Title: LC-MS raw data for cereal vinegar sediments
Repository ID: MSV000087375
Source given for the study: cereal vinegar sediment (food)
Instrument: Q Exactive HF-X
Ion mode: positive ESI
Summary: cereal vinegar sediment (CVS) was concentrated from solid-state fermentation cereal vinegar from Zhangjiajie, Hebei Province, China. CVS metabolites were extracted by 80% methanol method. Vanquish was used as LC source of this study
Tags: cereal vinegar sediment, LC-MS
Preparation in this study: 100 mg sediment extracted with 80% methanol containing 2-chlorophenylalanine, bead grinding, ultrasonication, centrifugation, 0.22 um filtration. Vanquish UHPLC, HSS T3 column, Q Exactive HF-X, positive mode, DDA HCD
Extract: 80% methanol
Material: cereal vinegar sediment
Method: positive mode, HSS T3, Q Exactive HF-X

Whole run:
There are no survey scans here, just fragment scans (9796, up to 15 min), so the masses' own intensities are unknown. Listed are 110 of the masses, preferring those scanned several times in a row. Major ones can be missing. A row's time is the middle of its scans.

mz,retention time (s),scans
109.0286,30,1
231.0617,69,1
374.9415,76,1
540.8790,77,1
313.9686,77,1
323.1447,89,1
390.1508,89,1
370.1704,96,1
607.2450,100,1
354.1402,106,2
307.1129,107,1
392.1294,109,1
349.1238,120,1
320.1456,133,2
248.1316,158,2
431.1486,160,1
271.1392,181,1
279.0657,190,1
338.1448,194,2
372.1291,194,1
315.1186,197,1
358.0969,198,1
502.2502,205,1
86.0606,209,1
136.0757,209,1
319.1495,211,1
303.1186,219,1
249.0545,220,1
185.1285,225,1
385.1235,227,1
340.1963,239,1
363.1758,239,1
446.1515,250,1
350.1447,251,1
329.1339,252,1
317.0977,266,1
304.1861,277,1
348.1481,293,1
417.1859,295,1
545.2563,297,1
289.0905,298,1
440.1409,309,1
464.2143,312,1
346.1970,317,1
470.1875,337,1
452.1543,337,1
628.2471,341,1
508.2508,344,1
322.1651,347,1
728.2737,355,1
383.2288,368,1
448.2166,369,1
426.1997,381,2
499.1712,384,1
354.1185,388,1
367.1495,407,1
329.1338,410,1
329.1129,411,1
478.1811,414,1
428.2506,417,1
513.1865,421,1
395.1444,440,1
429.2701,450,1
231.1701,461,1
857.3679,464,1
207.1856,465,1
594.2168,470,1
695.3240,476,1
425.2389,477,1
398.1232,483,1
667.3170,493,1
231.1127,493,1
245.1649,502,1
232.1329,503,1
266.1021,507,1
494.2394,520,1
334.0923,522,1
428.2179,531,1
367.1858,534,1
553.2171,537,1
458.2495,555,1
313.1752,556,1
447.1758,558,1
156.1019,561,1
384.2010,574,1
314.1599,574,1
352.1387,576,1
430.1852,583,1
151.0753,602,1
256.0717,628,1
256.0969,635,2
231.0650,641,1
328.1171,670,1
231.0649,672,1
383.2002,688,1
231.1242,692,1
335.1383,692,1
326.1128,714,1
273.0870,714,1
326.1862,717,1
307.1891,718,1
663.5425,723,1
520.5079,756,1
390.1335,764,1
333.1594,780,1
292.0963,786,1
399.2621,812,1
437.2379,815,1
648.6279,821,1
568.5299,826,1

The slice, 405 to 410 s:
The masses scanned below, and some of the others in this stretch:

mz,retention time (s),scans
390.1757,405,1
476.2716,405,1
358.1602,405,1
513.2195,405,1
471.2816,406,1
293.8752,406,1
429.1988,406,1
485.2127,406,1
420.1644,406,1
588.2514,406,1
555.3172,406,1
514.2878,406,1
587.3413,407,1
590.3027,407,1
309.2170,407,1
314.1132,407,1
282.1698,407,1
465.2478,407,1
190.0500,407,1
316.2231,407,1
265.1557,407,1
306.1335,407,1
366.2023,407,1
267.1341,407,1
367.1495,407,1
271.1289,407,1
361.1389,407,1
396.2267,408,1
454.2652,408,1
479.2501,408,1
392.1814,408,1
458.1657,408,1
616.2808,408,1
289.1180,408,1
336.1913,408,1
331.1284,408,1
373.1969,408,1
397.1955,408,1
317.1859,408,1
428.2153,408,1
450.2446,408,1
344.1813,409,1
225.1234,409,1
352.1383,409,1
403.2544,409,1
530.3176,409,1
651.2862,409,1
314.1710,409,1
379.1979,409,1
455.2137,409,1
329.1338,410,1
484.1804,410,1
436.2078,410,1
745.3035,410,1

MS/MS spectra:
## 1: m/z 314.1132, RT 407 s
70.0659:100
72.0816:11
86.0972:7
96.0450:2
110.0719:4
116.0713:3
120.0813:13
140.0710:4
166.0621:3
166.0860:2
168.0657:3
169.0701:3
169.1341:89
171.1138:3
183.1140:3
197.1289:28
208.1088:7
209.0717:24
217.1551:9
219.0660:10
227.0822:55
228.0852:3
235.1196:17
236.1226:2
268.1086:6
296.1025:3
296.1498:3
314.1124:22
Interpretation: Assigned product ions: 227.0822 C13H11N2O2+, 209.0717 C13H9N2O+, 120.0813 C8H10N+, 70.0659 C4H8N+. Tentative composition C16H16N3O4+. (p = 0.56)

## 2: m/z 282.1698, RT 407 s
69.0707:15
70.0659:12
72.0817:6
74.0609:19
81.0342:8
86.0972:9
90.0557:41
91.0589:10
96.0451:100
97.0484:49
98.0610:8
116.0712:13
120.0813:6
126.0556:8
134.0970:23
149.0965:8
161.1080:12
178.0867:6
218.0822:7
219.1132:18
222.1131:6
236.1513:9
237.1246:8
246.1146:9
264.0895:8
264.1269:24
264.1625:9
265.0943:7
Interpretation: Assigned product ions: 134.0970 C9H12N+, 96.0451 C5H6NO+, 90.0557 C3H8NO2+. Ion C15H24NO4+, likely [M+H]+ of C15H23NO4; structure open. (p = 0.86)

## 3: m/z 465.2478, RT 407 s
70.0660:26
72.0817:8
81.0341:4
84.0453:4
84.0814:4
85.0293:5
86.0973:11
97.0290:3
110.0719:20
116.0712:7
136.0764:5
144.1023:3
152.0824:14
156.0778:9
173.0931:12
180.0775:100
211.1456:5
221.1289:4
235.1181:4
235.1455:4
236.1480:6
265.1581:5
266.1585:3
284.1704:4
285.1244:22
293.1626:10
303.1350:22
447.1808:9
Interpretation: Fragments with one fitting formula: 173.0931 C7H13N2O3+, 152.0824 C7H10N3O+, 110.0719 C5H8N3+, 86.0973 C5H12N+, 70.0660 C4H8N+. No confident formula. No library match.

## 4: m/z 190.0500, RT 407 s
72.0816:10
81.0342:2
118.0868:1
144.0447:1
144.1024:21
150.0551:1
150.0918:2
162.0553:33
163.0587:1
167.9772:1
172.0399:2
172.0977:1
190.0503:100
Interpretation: Ion C10H8NO3+, likely [M+H]+ of C10H7NO3; structure open. (p = 0.96)

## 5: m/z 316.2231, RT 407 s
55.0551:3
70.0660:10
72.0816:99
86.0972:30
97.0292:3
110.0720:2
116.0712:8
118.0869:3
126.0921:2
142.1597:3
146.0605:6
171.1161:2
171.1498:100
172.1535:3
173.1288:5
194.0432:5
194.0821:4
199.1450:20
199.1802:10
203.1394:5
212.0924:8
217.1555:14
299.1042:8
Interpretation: [M+H]+ of C15H29N3O4; a weak lead is CC(C)C(N)C(=O)NC(C(=O)NC(C(=O)O)C(C)C)C(C)C or something close to it. (p = 0.69)

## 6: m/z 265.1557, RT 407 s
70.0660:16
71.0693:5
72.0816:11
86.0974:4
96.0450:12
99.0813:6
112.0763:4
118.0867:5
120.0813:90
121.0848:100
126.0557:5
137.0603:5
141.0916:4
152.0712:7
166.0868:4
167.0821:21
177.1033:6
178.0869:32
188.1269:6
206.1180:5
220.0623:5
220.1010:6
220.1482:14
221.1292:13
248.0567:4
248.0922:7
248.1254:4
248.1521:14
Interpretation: Ion C14H21N2O3+, likely [M+H]+ of C14H20N2O3; structure open. (p = 0.72)

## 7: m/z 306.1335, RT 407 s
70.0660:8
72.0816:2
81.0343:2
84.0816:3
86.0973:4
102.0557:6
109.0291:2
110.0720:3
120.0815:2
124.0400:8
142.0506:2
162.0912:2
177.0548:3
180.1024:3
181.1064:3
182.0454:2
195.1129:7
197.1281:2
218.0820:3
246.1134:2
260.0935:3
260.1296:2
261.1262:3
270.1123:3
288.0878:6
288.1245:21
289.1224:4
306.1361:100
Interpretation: Fragments: 288.1245 C16H18NO4+, 70.0660 C4H8N+. Ion formula C16H20NO5+; adduct and structure open. (p = 0.98)

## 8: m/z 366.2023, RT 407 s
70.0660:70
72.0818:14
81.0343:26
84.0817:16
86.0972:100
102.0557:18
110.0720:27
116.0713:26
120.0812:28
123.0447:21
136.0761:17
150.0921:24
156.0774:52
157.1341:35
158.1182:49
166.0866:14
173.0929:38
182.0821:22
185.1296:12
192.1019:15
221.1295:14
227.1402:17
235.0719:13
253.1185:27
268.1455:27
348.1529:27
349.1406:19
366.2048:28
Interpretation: [M+H]+ of C18H27N3O5; a weak lead is Leu-Ala-Tyr, CC(C)CC(N)C(=O)NC(C)C(=O)NC(Cc1ccc(O)cc1)C(=O)O or something close to it. (p = 0.50)

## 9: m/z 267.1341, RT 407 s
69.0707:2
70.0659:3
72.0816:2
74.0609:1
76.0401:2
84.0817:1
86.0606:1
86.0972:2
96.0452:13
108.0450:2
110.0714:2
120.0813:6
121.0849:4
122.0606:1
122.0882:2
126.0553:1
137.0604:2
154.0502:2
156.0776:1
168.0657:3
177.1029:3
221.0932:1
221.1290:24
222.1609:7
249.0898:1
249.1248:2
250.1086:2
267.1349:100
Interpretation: Tentative composition C13H19N2O4+. (p = 0.88)

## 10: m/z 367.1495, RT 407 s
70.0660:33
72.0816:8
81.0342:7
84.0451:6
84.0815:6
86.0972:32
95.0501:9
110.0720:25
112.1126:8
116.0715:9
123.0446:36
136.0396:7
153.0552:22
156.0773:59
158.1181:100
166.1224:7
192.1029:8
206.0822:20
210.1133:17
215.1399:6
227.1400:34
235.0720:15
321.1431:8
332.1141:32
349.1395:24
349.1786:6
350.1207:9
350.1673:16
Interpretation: Precursor loses H2O to 349.1395, H2O + NH3 to 332.1141. Tentative composition C17H23N2O7+. (p = 0.81).
Ranked candidates for C17H22N2O7 [M+H]+:
  O=C(O)C1Cc2c([nH]c3ccccc23)C(C(O)C(O)C(O)C(O)CO)N1 (13%)
  something else (87%)

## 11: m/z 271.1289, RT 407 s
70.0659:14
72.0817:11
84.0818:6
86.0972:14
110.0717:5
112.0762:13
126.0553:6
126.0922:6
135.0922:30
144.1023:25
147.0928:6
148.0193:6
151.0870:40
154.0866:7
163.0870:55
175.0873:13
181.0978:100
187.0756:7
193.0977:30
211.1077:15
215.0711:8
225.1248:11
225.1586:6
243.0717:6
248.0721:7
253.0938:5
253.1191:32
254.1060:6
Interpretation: Assigned product ions: 253.1191 C12H17N2O4+, 193.0977 C10H13N2O2+, 181.0978 C9H13N2O2+, 163.0870 C9H11N2O+, 151.0870 C8H11N2O+, 135.0922 C8H11N2+. Ion C12H19N2O5+, likely [M+H]+ of C12H18N2O5; structure open. (p = 0.86)

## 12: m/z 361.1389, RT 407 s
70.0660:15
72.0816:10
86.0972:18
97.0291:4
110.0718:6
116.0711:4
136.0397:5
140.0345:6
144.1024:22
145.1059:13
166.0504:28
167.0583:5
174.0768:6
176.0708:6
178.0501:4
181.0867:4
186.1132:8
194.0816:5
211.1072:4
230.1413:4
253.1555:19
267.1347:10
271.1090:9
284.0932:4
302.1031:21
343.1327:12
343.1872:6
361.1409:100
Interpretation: Tentative composition C18H21N2O6+. The call may need more than this one scan. (p = 0.53)

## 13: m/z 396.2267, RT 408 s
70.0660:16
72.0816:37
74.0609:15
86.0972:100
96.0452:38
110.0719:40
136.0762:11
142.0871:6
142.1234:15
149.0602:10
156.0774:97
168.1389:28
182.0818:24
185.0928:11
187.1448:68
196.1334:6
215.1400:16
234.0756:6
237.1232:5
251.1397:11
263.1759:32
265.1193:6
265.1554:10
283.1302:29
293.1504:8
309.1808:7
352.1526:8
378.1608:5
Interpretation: Fragments with one fitting formula: 156.0774 C6H10N3O2+, 110.0719 C5H8N3+, 96.0452 C5H6NO+, 86.0972 C5H12N+, 72.0816 C4H10N+. Formula candidates: C23H30N3O3+, score 0.17. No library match.

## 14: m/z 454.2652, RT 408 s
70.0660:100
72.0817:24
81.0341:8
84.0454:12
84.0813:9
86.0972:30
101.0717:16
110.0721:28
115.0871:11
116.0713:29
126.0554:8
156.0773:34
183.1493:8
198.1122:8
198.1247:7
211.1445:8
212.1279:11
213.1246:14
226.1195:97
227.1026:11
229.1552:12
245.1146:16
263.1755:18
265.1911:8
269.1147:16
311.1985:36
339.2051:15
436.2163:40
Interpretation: Tentative composition C21H36N5O6+. This ion alone may not settle the call. (p = 0.63)

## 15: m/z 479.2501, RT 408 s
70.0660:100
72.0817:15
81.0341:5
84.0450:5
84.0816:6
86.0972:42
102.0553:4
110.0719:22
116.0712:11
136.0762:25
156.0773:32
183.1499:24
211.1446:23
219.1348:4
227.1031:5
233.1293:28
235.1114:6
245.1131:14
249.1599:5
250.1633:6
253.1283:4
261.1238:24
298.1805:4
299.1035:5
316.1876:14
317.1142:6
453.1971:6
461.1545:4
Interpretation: Fragments with one fitting formula: 156.0773 C6H10N3O2+, 136.0762 C8H10NO+, 110.0719 C5H8N3+, 86.0972 C5H12N+, 70.0660 C4H8N+. Formula candidates: C23H35N4O7+, score 0.16. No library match.

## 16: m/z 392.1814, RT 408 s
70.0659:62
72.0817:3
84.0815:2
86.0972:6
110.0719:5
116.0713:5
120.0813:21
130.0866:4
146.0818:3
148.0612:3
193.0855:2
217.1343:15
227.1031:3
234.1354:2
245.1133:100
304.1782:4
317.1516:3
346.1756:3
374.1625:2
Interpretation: Ion C19H26N3O6+, likely [M+H]+ of C19H25N3O6; structure open.

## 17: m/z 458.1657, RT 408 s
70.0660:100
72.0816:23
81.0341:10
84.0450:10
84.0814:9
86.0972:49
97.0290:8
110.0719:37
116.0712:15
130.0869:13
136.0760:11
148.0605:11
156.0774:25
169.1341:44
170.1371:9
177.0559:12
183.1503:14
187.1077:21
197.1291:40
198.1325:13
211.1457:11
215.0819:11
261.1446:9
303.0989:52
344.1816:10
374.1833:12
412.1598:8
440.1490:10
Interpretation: Tentative composition C20H28NO11+. This ion alone may not settle the call.

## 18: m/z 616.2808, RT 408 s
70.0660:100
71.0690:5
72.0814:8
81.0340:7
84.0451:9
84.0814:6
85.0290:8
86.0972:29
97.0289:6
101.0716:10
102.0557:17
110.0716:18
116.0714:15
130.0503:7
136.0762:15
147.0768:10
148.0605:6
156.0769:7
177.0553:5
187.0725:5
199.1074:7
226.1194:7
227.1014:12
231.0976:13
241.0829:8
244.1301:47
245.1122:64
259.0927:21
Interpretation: Fragments with one fitting formula: 136.0762 C8H10NO+, 110.0716 C5H8N3+, 102.0557 C4H8NO2+, 86.0972 C5H12N+, 70.0660 C4H8N+. No confident formula. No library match.

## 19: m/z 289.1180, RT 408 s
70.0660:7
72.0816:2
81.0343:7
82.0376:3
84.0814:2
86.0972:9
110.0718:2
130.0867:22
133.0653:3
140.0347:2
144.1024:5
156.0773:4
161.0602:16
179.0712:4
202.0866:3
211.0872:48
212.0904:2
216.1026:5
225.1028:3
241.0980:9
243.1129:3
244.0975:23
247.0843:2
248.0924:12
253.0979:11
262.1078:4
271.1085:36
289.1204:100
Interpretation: Precursor loses H2O to 271.1085, 2 H2O to 253.0979, CH3NO to 244.0975. Fragments: 271.1085 C15H15N2O3+, 248.0924 C13H14NO4+, 244.0975 C14H14NO3+, 211.0872 C13H11N2O+, 161.0602 C10H9O2+, 130.0867 C6H12NO2+. Tentatively Apaziquone, Cn1c(C=CCO)c(CO)c2c1C(=O)C=C(N1CC1)C2=O (C15H16N2O4, [M+H]+). (p = 0.58).
Ranked candidates for C15H16N2O4 [M+H]+:
  Apaziquone, Cn1c(C=CCO)c(CO)c2c1C(=O)C=C(N1CC1)C2=O (58%)
  OCC(O)C(O)C(O)c1nccc2c1[nH]c1ccccc12 (in silico) (6%)
  something else (36%)

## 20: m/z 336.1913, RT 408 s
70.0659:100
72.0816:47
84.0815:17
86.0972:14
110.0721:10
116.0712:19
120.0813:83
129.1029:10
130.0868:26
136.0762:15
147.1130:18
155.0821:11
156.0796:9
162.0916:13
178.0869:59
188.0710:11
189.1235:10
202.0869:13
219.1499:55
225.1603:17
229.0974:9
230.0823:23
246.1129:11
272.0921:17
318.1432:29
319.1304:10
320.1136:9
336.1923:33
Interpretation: Ion C17H26N3O4+, likely [M+H]+ of C17H25N3O4; structure open. (p = 0.82)

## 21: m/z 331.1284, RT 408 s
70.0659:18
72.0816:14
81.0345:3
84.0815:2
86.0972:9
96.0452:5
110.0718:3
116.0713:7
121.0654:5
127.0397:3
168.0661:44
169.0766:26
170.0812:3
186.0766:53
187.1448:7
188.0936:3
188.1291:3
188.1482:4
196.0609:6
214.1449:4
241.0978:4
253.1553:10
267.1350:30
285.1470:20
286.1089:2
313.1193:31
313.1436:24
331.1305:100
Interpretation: Tentative composition C17H19N2O5+. (p = 0.67)

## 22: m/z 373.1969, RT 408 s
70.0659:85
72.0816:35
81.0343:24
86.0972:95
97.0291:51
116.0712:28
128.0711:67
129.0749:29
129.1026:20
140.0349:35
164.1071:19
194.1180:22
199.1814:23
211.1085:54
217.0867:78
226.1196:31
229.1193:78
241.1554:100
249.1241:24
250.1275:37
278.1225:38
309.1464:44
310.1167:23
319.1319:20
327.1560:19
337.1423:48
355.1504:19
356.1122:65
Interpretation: Precursor loses C2H6O to 327.1560, C5H8O4 to 241.1554. Fragments with one fitting formula: 140.0349 C6H6NO3+, 128.0711 C6H10NO2+, 97.0291 C5H5O2+, 86.0972 C5H12N+, 70.0659 C4H8N+. No confident formula. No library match.

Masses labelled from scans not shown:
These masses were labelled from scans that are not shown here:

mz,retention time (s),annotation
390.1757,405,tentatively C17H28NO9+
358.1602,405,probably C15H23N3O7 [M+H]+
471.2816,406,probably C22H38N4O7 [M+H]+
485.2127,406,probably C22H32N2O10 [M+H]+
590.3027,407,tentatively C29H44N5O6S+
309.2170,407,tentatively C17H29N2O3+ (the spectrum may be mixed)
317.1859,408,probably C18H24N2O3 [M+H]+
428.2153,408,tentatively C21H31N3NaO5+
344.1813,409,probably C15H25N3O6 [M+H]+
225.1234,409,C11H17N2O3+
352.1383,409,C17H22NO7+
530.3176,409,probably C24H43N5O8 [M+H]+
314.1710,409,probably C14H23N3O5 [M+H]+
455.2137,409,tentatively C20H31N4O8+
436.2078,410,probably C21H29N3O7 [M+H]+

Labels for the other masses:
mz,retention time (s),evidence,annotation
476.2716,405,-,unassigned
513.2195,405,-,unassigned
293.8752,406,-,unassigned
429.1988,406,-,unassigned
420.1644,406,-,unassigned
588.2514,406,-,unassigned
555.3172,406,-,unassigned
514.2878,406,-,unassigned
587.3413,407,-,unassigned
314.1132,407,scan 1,tentatively C16H16N3O4+
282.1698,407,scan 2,probably C15H23NO4 [M+H]+
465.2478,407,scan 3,unassigned
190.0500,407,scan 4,probably C10H7NO3 [M+H]+
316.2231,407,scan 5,"tentatively CC(C)C(N)C(=O)NC(C(=O)NC(C(=O)O)C(C)C)C(C)C or an isomer, C15H29N3O4 [M+H]+"
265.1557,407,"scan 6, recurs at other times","probably C14H20N2O3 [M+H]+ (perhaps background, or a peak's tail)"
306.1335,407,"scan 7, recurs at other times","C16H20NO5+ (perhaps background, or a peak's tail)"
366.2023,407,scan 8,"tentatively Leu-Ala-Tyr or an isomer, C18H27N3O5 [M+H]+"
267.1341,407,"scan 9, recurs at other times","tentatively C13H19N2O4+ (perhaps background, or a peak's tail)"
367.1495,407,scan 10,tentatively C17H23N2O7+
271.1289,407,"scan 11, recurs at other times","probably C12H18N2O5 [M+H]+ (perhaps background, or a peak's tail)"
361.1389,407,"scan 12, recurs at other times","tentatively C18H21N2O6+ (perhaps background, or a peak's tail)"
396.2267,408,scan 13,unassigned
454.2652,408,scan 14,tentatively C21H36N5O6+
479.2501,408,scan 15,unassigned
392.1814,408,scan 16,probably C19H25N3O6 [M+H]+
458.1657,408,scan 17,tentatively C20H28NO11+
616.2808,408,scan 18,unassigned
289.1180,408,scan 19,"tentatively Apaziquone, C15H16N2O4 [M+H]+"
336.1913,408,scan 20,probably C17H25N3O4 [M+H]+
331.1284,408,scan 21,tentatively C17H19N2O5+
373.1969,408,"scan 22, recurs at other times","unassigned (perhaps background, or a peak's tail)"
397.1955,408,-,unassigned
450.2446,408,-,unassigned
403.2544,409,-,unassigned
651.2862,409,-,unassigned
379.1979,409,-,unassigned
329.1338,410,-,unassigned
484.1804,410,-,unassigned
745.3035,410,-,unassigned